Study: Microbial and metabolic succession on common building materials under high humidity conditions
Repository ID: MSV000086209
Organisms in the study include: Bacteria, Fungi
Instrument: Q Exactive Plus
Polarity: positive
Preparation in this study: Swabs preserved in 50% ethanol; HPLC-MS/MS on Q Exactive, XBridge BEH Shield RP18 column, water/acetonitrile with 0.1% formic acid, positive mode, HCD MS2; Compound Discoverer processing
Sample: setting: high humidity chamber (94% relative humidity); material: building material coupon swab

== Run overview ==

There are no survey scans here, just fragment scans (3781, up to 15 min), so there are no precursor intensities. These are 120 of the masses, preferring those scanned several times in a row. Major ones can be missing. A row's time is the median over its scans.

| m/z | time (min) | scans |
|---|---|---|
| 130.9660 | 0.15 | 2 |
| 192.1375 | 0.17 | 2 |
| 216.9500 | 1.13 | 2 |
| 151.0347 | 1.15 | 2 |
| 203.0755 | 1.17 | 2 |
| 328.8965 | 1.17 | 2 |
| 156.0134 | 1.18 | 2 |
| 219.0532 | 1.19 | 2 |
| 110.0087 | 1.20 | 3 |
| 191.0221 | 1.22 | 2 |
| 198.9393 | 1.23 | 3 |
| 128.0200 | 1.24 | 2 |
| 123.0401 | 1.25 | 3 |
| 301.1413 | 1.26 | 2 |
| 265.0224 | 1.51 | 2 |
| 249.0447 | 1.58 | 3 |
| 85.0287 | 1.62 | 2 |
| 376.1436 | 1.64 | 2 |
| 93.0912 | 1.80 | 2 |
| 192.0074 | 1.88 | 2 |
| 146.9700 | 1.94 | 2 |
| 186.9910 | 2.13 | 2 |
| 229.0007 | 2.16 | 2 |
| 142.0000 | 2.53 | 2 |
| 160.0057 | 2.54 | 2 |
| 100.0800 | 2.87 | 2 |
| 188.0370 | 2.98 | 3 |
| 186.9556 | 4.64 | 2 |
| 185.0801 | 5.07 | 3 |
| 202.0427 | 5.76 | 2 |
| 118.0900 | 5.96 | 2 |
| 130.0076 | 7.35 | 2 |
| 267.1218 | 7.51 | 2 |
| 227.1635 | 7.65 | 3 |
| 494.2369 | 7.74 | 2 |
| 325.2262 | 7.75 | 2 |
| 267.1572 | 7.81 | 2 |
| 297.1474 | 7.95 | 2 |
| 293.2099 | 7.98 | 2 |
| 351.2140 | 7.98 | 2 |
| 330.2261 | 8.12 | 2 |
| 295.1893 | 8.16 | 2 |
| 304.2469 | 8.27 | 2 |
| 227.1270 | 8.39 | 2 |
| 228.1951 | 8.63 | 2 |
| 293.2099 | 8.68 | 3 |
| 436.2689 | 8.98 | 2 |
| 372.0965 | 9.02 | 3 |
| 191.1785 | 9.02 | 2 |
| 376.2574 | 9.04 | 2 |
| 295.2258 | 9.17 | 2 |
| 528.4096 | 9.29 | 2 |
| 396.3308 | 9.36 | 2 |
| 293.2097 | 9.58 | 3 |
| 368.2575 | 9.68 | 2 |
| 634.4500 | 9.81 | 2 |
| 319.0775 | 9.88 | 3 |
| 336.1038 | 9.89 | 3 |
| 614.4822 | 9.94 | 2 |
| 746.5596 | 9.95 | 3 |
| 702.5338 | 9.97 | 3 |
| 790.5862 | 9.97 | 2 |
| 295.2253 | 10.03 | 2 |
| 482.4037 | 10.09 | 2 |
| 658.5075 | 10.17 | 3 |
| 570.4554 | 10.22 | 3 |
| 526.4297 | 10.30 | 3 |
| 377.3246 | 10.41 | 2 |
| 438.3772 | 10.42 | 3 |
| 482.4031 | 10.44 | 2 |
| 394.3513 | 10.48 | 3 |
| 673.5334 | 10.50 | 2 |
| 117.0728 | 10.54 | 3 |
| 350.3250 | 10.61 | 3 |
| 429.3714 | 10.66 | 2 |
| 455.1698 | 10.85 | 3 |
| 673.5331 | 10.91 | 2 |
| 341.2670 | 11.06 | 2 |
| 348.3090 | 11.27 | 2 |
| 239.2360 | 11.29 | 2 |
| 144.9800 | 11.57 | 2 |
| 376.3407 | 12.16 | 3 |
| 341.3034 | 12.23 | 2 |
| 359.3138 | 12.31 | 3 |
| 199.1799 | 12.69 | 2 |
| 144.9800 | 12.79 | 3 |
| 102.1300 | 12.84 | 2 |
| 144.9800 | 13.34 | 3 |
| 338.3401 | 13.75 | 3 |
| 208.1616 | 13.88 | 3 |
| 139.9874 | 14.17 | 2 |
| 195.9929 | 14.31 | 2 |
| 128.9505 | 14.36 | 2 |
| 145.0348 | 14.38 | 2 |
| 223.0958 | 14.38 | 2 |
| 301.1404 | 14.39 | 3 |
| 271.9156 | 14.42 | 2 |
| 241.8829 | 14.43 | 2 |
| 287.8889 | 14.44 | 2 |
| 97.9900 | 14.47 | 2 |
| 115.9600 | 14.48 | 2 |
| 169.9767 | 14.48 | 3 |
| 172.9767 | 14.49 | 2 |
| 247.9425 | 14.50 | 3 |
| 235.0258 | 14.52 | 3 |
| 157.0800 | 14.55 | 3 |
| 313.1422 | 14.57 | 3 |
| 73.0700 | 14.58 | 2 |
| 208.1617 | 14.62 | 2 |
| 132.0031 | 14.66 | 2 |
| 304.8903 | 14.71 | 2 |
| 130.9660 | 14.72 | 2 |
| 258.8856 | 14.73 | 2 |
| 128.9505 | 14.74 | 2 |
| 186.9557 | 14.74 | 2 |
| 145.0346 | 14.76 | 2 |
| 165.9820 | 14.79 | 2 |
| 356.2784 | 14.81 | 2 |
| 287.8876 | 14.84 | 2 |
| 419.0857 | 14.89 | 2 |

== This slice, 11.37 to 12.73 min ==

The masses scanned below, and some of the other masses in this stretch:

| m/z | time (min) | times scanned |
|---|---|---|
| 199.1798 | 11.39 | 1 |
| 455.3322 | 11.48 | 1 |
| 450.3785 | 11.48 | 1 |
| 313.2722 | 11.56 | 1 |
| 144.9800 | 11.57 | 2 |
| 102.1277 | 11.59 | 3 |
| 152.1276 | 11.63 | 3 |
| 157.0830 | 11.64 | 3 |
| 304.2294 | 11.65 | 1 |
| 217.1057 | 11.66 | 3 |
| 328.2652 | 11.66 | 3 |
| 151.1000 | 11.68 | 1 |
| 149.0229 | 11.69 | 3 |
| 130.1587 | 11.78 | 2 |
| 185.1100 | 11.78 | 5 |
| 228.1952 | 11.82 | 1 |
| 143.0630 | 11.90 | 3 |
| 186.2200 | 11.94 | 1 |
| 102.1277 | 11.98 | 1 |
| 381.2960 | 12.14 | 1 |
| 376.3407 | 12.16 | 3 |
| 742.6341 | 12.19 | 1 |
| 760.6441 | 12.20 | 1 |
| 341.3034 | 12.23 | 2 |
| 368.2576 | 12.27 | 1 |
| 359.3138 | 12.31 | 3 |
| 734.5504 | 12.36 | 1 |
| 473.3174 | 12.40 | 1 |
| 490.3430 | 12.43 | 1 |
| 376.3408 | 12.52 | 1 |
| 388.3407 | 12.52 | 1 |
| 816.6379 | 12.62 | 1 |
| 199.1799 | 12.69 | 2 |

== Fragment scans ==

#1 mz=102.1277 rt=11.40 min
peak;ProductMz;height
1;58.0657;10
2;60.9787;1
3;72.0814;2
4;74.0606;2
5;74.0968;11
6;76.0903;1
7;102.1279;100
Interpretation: Likely formula C6H15N ([M+H]+, ion C6H16N+). Confidence 0.90.
Possible structures for C6H15N [M+H]+ (probability): Triethylamine, CCN(CC)CC: 0.58; none of these: 0.42
Assigned peaks: 102.1279: precursor; 74.0968: C4H12N+ (C2H4 lost); 72.0814: C4H10N+ (C2H6 lost); 58.0657: C3H8N+ (C3H8 lost)

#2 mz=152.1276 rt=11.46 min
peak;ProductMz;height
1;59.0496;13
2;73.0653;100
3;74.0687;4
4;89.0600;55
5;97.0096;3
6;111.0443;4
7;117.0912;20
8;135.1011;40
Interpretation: [M+NH4]+ of C6H14O3, probably 2-(2-Ethoxyethoxy)ethanol, CCOCCOCCO. Confidence 0.81. Class: Organooxygen compounds.
Possible structures for C6H14O3 [M+NH4]+ (probability): 2-(2-Ethoxyethoxy)ethanol, CCOCCOCCO: 0.81; none of these: 0.19
Assigned peaks: 135.1011: C6H15O3+ (NH3 lost); 117.0912: C6H13O2+ (H2O + NH3 lost); 89.0600: C4H9O2+; 73.0653: C4H9O+; 59.0496: C3H7O+

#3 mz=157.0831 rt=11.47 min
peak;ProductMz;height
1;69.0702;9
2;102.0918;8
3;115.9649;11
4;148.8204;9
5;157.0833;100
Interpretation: Best ion formula, uncertain: C6H14NaO3+. This ion alone may not settle the call.

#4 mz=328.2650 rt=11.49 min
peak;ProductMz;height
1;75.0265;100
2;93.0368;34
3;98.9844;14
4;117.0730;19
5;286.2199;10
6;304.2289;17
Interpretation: Losses from the precursor: C3H6 to 286.2199. Formula candidates: C19H38NOS+, score 0.12. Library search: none.

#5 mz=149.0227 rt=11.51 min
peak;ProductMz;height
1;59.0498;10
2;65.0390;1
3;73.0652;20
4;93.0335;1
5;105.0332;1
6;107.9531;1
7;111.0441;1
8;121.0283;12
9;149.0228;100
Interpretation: The ion is C8H5O3+.

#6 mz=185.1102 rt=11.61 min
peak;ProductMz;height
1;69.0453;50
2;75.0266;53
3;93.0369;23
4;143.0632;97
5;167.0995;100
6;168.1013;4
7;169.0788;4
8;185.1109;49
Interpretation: Losses from the precursor: H2O to 167.0995, C3H6 to 143.0632. Low-mass fragments fit 69.0453 C3H5N2+. No formula scored well. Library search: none.

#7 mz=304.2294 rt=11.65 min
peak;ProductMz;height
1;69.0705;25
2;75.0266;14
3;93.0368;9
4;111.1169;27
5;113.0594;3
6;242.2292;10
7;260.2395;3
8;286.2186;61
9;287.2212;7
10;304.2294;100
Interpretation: Losses from the precursor: H2O to 286.2186. Low-mass fragments fit 111.1169 C8H15+, 69.0705 C5H9+. Formula candidates: C16H34NO2S+, score 0.48. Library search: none.

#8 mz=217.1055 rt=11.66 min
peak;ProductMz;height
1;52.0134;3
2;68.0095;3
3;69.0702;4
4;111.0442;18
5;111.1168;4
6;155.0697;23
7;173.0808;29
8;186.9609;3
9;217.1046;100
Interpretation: Formula candidates: C10H17O5+, score 0.54. If right, neutral C10H16O5, [M+H]+. If C10H17O5+: assigned product ions: 173.0808 C8H13O4+, 155.0697 C8H11O3+, 111.1168 C8H15+, 111.0442 C6H7O2+, 69.0702 C5H9+. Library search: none.

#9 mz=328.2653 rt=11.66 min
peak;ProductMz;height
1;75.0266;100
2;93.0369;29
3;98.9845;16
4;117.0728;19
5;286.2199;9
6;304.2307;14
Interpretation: Formula candidates: C19H38NOS+, score 0.19. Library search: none.

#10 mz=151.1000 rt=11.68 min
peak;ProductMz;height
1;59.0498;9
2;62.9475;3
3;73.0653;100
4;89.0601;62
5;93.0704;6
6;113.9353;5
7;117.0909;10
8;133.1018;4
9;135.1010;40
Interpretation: Low-mass fragments fit 93.0704 C7H9+. No formula scored well. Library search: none.

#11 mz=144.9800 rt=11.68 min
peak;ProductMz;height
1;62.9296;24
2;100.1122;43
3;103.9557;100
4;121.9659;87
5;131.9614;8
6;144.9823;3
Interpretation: Likely inorganic or metal-containing ion. Confidence 0.80.

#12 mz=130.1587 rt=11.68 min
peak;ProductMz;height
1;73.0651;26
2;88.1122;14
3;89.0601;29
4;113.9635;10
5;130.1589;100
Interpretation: The ion is C8H20N+.

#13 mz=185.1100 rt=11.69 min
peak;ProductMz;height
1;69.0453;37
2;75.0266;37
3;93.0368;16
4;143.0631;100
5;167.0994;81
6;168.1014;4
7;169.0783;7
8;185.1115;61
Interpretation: Losses from the precursor: H2O to 167.0994, C3H6 to 143.0631. Low-mass fragments fit 69.0453 C3H5N2+. No formula scored well. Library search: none.

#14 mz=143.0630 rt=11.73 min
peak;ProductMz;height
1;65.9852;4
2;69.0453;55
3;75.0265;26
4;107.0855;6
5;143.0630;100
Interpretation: Likely formula C6H10N2S ([M+H]+, ion C6H11N2S+). Confidence 0.90.
Assigned peaks: 143.0630: precursor; 75.0265: C3H7S+ (C3H4N2 lost); 69.0453: C3H5N2+ (C3H6S lost)

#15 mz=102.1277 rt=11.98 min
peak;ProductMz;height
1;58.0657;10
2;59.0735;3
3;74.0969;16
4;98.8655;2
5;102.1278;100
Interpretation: Likely formula C6H15N ([M+H]+, ion C6H16N+). Confidence 0.98.
Possible structures for C6H15N [M+H]+ (probability): Triethylamine, CCN(CC)CC: 0.41; hexylamine, CCCCCCN: 0.27; none of these: 0.32
Assigned peaks: 102.1278: precursor; 74.0969: C4H12N+ (C2H4 lost); 58.0657: C3H8N+ (C3H8 lost)

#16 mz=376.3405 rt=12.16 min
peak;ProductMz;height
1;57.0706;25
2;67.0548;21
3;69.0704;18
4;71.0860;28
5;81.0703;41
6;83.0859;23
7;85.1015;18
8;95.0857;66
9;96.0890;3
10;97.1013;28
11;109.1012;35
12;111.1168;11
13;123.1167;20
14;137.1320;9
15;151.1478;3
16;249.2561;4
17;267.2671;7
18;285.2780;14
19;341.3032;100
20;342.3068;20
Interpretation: [M+NH4]+ of MG 18:0, C21H42O4; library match, given at the level the spectrum supports.
Assigned peaks: 341.3032: C21H41O3+ (H2O + NH3 lost); 285.2780: C18H37O2+ (C3H9NO2 lost); 267.2671: C18H35O+; 249.2561: C18H33+; 151.1478: C11H19+; 137.1320: C10H17+; 123.1167: C9H15+; 111.1168: C8H15+; 109.1012: C8H13+; 97.1013: C7H13+; 95.0857: C7H11+; 85.1015: C6H13+; 83.0859: C6H11+; 81.0703: C6H9+; 71.0860: C5H11+

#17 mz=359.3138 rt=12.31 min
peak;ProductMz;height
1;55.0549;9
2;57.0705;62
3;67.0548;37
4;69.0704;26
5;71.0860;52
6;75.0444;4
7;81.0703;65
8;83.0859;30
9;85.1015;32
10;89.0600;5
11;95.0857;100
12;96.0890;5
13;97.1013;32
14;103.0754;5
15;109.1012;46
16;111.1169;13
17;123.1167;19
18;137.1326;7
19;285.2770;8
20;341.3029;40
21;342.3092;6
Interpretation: MG 18:0, C21H42O4, [M+H]+ (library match). The spectrum gives chain length, not branching or attachment site.
Assigned peaks: 341.3029: C21H41O3+ (H2O lost); 285.2770: C18H37O2+ (C3H6O2 lost); 137.1326: C10H17+; 123.1167: C9H15+; 111.1169: C8H15+; 109.1012: C8H13+; 103.0754: C5H11O2+; 97.1013: C7H13+; 95.0857: C7H11+; 85.1015: C6H13+; 83.0859: C6H11+; 81.0703: C6H9+; 75.0444: C3H7O2+; 71.0860: C5H11+; 69.0704: C5H9+; 67.0548: C5H7+; 57.0705: C4H9+; 55.0549: C4H7+

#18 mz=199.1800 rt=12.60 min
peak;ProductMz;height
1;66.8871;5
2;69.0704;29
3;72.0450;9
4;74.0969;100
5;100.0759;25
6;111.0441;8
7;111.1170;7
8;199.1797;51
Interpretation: Likely formula C11H22N2O ([M+H]+, ion C11H23N2O+). Confidence 0.94.
Possible structures for C11H22N2O [M+H]+ (probability): 3-cyclohexyl-1,1-diethylurea, CCN(CC)C(=O)NC1CCCCC1: 0.20; none of these: 0.80
Assigned peaks: 199.1797: precursor; 111.1170: C8H15+ (C3H8N2O lost); 100.0759: C5H10NO+ (C6H13N lost); 74.0969: C4H12N+ (C7H11NO lost); 72.0450: C3H6NO+ (C8H17N lost); 69.0704: C5H9+ (C6H14N2O lost)

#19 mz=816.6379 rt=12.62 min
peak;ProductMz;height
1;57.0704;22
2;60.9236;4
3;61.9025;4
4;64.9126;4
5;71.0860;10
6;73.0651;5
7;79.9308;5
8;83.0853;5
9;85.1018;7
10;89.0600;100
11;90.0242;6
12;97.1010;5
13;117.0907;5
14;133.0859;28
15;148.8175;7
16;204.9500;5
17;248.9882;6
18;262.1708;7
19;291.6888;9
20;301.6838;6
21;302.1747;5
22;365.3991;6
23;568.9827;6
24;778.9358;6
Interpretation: Likely formula C42H86O13 ([M+NH4]+, ion C42H90NO13+). Confidence 0.93.
Possible structures for C42H86O13 [M+NH4]+ (probability): CCCCCCCCCCCCCCCCCCOCCOCCOCCOCCOCCOCCOCCOCCOCCOCCOCCOCCO: 0.49; none of these: 0.51
Assigned peaks: 302.1747: C18H24NO3+; 133.0859: C6H13O3+; 117.0907: C6H13O2+; 97.1010: C7H13+; 89.0600: C4H9O2+; 85.1018: C6H13+; 83.0853: C6H11+; 73.0651: C4H9O+; 71.0860: C5H11+; 57.0704: C4H9+

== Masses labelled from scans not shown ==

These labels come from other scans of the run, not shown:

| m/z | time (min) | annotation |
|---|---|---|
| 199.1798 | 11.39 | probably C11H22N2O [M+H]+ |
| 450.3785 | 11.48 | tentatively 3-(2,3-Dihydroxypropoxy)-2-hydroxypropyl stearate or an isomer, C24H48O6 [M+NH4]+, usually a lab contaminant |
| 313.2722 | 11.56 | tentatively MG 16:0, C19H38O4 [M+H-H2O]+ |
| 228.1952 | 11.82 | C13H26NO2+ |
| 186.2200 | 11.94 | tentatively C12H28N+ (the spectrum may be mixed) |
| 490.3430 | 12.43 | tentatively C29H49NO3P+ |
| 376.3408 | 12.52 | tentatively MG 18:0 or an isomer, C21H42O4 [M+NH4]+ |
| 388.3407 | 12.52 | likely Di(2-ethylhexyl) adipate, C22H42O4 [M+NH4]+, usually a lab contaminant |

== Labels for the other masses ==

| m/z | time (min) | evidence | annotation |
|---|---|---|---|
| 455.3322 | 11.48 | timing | probably [M+Na]+ of the molecule that gives 450.3785 (C24H48O6), usually a lab contaminant |
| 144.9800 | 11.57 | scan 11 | probably an inorganic or metal-containing ion |
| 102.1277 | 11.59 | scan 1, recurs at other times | probably C6H15N [M+H]+ (perhaps background, or a peak's tail) |
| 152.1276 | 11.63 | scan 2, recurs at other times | likely 2-(2-Ethoxyethoxy)ethanol, C6H14O3 [M+NH4]+, usually a lab contaminant (perhaps background, or a peak's tail) |
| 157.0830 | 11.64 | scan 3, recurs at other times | tentatively C6H14NaO3+ (perhaps background, or a peak's tail) |
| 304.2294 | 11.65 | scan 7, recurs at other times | unlabelled (perhaps background, or a peak's tail) |
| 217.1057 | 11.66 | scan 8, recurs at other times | unlabelled (perhaps background, or a peak's tail) |
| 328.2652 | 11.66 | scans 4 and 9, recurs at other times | unlabelled (perhaps background, or a peak's tail) |
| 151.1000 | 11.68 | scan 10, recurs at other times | unlabelled (perhaps background, or a peak's tail) |
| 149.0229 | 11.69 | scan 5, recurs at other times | probably C8H5O3+ (perhaps background, or a peak's tail) |
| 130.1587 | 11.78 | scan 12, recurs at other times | probably C8H20N+ (perhaps background, or a peak's tail) |
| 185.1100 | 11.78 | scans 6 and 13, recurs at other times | unlabelled (perhaps background, or a peak's tail) |
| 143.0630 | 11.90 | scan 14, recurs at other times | probably C6H10N2S [M+H]+ (perhaps background, or a peak's tail) |
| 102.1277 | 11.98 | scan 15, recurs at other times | probably C6H15N [M+H]+ (perhaps background, or a peak's tail) |
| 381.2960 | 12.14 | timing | probably [M+Na]+ of the molecule that gives 376.3407 (putatively MG 18:0) |
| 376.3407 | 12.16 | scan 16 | putatively MG 18:0, C21H42O4 [M+NH4]+ |
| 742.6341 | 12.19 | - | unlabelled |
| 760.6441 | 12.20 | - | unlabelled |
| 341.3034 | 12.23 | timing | probably [M+H-H2O]+ of the molecule that gives 376.3407 (putatively MG 18:0) |
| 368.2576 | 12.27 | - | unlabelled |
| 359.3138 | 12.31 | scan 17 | putatively MG 18:0, C21H42O4 [M+H]+ |
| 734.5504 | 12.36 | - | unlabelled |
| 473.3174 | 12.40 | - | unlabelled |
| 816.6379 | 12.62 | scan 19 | probably C42H86O13 [M+NH4]+ |
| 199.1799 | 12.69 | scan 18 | probably C11H22N2O [M+H]+ |

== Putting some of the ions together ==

- At 11.48 min, 2 masses probably come from one molecule, tentatively 3-(2,3-Dihydroxypropoxy)-2-hydroxypropyl stearate or an isomer (C24H48O6), usually a lab contaminant: 450.3785 [M+NH4]+ and 455.3322 [M+Na]+.
- At 12.16 min, 3 masses probably come from one molecule, putatively MG 18:0 (C21H42O4): 376.3407 [M+NH4]+, 381.2960 [M+Na]+ and 341.3034 [M+H-H2O]+.